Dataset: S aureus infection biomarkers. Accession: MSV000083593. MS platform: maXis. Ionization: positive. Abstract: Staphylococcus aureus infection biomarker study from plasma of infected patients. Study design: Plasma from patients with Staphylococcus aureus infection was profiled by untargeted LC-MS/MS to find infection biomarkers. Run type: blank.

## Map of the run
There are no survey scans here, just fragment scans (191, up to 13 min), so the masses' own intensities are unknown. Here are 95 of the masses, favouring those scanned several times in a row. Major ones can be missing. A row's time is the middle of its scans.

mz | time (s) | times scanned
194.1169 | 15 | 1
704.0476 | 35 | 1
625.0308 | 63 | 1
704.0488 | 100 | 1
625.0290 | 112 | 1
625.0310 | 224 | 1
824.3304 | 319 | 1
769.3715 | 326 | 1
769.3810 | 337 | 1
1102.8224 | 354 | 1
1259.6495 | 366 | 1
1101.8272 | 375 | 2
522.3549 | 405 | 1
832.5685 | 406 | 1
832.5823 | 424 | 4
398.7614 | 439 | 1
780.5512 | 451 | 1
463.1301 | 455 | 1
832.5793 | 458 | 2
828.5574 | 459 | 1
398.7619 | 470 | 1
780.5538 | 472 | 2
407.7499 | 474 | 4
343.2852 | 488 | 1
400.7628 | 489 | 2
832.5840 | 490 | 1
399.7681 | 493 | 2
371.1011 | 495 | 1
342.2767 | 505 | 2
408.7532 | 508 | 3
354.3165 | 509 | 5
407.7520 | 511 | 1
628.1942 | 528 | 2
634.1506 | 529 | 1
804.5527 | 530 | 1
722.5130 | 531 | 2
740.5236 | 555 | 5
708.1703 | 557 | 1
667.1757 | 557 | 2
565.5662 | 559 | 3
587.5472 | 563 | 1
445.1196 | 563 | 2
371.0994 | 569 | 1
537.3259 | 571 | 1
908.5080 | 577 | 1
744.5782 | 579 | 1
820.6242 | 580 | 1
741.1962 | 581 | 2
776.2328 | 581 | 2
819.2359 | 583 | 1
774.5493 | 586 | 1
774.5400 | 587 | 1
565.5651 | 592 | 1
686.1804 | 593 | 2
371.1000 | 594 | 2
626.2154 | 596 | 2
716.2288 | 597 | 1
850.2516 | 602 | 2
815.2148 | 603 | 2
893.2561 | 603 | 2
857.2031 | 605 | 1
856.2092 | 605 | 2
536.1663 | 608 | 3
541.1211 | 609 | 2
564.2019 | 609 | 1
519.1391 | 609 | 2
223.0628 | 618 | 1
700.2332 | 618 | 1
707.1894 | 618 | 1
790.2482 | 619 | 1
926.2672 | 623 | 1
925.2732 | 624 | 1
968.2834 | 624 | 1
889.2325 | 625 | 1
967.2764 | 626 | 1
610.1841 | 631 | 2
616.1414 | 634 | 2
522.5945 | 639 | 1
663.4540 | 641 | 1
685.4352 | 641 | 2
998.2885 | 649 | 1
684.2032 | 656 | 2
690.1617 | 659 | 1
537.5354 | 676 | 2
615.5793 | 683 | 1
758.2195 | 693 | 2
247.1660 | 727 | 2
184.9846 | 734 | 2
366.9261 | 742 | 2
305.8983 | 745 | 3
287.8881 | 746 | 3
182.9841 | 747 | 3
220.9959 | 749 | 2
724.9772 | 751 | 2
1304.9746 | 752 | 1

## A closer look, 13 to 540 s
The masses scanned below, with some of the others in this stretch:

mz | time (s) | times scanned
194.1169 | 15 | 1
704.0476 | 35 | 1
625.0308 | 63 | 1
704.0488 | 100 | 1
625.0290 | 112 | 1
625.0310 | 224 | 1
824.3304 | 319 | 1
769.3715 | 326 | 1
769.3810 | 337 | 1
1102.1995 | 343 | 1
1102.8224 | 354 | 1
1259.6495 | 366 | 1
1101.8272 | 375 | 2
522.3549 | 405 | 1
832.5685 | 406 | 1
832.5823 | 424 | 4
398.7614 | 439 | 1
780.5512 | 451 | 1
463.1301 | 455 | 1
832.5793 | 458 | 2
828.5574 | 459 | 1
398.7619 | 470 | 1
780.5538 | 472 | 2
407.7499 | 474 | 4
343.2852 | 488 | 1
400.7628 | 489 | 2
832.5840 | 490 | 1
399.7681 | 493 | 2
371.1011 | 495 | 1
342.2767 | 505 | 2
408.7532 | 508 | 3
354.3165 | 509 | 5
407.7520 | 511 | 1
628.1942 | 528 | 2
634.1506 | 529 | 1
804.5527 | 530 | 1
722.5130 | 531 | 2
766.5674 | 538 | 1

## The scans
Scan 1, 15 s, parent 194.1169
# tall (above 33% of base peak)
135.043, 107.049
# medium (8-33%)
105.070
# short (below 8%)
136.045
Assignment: The ion is C11H16NO2+.
Ranked candidates:
  (4-carboxyphenyl)methyl-trimethylazanium, C[N+](C)(C)Cc1ccc(C(=O)O)cc1 as [M]+ (0.14)
  2-phenyl-2-(trimethylazaniumyl)acetate, C[N+](C)(C)C(C(=O)[O-])c1ccccc1 as [M+H]+ (0.03)
  C[N+](C)(C)CC(=O)c1ccc(O)cc1 as [M]+ (in silico) (0.03)
  none of these (0.80)
Peak formulas, by exact mass:
  105.070 = C8H9+
  107.049 = C7H7O+
  135.043 = C8H7O2+

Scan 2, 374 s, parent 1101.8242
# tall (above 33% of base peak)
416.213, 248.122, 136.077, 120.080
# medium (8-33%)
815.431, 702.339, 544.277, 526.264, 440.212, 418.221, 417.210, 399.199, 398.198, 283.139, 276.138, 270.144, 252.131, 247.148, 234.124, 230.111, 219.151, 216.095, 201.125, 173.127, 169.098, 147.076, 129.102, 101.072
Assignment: By mass alone: 120.080 C8H10N+, 101.072 C4H9N2O+.

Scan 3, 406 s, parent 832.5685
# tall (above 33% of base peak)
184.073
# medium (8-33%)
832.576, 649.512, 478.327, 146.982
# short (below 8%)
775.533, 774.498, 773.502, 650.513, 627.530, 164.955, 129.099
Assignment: Best ion formula, uncertain: C44H83NO11P+. This scan alone may not settle the call.
Ranked candidates for C44H82NO11P [M+H]+:
  p-isopgf2-pc, CCCCCCCCCCCCCCCC(=O)OCC(COP(=O)([O-])OCC[N+](C)(C)C)OC(=O)CCCC=CCC1C(O)CC(O)C1C=CC(O)CCCCC (0.18)
  CCCCCCCCCCCCCCCCOCC(COP(=O)([O-])OCC[N+](C)(C)C)OC(=O)CCCC=CCC1C2CC(OO2)C1C=CC(CCCCC)OO (0.03)
  none of these (0.79)
Peak formulas, by exact mass:
  184.073 = C5H15NO4P+
  478.327 = C24H49NO6P+
  832.576 = C44H83NO11P+ precursor

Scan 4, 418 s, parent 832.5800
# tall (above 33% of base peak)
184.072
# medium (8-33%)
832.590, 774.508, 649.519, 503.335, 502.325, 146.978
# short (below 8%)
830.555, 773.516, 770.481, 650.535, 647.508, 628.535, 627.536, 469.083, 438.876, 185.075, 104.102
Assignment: Best ion formula, uncertain: C46H84NNaO8P+.
Peak formulas, by exact mass:
  774.508 = C42H74NNaO8P+

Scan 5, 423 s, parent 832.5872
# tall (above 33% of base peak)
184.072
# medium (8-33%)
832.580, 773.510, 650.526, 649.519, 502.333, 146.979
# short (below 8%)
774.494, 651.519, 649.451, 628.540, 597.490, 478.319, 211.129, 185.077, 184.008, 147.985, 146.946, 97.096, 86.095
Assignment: Best ion formula, uncertain: C46H84NNaO8P+.
Peak formulas, by exact mass:
  86.095 = C5H12N+
  773.510 = C43H75NaO8P+
  832.580 = C46H84NNaO8P+ precursor

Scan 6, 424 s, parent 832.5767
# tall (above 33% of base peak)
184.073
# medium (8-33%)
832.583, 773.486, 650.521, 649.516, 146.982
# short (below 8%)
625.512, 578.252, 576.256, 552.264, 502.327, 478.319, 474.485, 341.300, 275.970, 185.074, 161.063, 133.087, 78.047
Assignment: Best ion formula, uncertain: C46H84NNaO8P+. Likely class: Glycerophospholipids.

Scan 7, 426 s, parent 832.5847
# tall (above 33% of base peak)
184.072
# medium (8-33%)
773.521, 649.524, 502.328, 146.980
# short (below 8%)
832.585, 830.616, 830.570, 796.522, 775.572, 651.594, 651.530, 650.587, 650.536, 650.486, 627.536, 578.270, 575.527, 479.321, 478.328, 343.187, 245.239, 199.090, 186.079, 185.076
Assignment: Probably PC 40:7, C48H82NO8P, as [M+H]+.
Peak formulas, by exact mass:
  184.072 = C5H15NO4P+
  502.328 = C26H49NO6P+
  832.585 = C48H83NO8P+ precursor

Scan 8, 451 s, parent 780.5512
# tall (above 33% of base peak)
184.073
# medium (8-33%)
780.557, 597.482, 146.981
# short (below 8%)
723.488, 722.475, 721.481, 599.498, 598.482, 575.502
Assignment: Best ion formula, uncertain: C42H80NNaO8P+.
Peak formulas, by exact mass:
  146.981 = C2H5NaO4P+
  721.481 = C39H71NaO8P+
  780.557 = C42H80NNaO8P+ precursor

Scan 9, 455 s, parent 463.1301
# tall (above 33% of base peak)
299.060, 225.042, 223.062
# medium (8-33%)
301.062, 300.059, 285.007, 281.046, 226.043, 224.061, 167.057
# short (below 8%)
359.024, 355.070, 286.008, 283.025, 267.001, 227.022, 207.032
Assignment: Likely siloxane background ion.

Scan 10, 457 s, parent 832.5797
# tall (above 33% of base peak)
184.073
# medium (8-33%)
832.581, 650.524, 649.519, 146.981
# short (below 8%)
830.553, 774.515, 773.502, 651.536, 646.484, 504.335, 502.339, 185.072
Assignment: Best ion formula, uncertain: C46H84NNaO8P+.
Peak formulas, by exact mass:
  146.981 = C2H5NaO4P+
  773.502 = C43H75NaO8P+
  832.581 = C46H84NNaO8P+ precursor

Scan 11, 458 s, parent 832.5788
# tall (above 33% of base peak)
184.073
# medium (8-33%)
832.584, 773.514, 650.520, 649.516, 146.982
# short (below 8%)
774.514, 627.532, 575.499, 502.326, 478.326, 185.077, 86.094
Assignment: Best ion formula, uncertain: C46H84NNaO8P+.

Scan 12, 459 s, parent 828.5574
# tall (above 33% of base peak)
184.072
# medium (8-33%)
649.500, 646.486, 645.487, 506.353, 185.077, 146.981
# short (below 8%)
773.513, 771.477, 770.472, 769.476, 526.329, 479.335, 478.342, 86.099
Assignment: Best ion formula, uncertain: C46H80NNaO8P+. Likely class: Glycerophospholipids.
Peak formulas, by exact mass:
  146.981 = C2H5NaO4P+
  769.476 = C43H71NaO8P+
  770.472 = C42H70NNaO8P+

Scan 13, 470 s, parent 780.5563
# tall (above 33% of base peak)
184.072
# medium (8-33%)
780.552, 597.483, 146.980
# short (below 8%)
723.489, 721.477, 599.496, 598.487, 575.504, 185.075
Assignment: Best ion formula, uncertain: C42H80NNaO8P+.
Peak formulas, by exact mass:
  146.980 = C2H5NaO4P+
  721.477 = C39H71NaO8P+
  780.552 = C42H80NNaO8P+ precursor

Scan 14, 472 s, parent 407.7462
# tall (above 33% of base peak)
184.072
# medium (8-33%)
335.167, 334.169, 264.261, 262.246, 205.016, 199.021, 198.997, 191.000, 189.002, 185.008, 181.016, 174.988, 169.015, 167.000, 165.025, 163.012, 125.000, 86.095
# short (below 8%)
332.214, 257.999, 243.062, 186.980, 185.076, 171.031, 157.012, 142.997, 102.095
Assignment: By mass alone: 142.997 C5H3O5+, 86.095 C5H12N+.

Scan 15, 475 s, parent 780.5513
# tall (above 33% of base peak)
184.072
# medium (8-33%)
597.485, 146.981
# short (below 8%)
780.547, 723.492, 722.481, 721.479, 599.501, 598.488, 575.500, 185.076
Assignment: Best ion formula, uncertain: C42H80NNaO8P+.
Peak formulas, by exact mass:
  146.981 = C2H5NaO4P+
  721.479 = C39H71NaO8P+
  723.492 = C39H73NaO8P+
  780.547 = C42H80NNaO8P+ precursor

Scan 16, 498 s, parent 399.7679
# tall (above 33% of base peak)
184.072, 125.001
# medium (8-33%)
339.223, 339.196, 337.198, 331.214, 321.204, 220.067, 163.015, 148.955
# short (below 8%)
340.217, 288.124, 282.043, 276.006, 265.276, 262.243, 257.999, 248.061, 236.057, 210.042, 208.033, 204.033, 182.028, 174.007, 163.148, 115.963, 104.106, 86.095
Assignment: By mass alone: 163.148 C12H19+, 104.106 C5H14NO+, 86.095 C5H12N+.

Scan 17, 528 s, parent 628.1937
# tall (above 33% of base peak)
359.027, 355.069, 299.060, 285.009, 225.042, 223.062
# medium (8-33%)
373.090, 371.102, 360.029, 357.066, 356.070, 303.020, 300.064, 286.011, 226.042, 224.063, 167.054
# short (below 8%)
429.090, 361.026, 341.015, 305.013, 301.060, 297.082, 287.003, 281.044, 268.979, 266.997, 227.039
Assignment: Likely siloxane background ion.

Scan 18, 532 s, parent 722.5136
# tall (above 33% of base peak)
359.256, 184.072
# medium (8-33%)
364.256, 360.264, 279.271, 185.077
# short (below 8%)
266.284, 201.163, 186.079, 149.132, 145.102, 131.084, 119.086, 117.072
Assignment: The ion is C41H73NO7P+.
Peak formulas, by exact mass:
  131.084 = C10H11+
  145.102 = C11H13+
  184.072 = C5H15NO4P+
  201.163 = C15H21+
  359.256 = C23H35O3+

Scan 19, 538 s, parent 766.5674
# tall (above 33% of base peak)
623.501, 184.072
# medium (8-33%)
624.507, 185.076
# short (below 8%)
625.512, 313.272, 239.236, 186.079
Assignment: The ion is C44H81NO7P+.
Peak formulas, by exact mass:
  184.072 = C5H15NO4P+
  239.236 = C16H31O+
  313.272 = C19H37O3+

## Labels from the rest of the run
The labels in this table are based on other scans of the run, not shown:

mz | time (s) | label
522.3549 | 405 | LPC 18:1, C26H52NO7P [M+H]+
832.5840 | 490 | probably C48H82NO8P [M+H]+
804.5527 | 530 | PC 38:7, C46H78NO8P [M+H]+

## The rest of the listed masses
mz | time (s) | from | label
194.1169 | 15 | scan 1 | C11H16NO2+
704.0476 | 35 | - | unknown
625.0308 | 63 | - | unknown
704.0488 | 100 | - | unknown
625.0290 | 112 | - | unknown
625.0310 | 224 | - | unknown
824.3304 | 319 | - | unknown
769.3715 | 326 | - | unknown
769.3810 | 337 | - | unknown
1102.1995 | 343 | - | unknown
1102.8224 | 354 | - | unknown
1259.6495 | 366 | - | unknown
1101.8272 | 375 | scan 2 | unknown
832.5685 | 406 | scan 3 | tentatively C44H83NO11P+
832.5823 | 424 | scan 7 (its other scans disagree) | likely PC 40:7, C48H82NO8P [M+H]+
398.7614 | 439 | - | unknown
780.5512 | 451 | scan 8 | tentatively C42H80NNaO8P+
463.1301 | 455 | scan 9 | probably a siloxane background ion
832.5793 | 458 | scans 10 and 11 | tentatively C46H84NNaO8P+
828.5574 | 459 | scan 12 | tentatively C46H80NNaO8P+
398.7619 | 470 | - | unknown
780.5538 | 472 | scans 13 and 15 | tentatively C42H80NNaO8P+
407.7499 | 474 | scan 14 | unknown
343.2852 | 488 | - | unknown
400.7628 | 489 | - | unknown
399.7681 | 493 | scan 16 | unknown
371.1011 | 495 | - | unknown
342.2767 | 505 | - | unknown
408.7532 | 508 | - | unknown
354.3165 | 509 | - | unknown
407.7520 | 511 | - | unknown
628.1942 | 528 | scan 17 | probably a siloxane background ion
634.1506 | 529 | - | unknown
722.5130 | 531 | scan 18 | C41H73NO7P+
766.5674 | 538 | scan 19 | C44H81NO7P+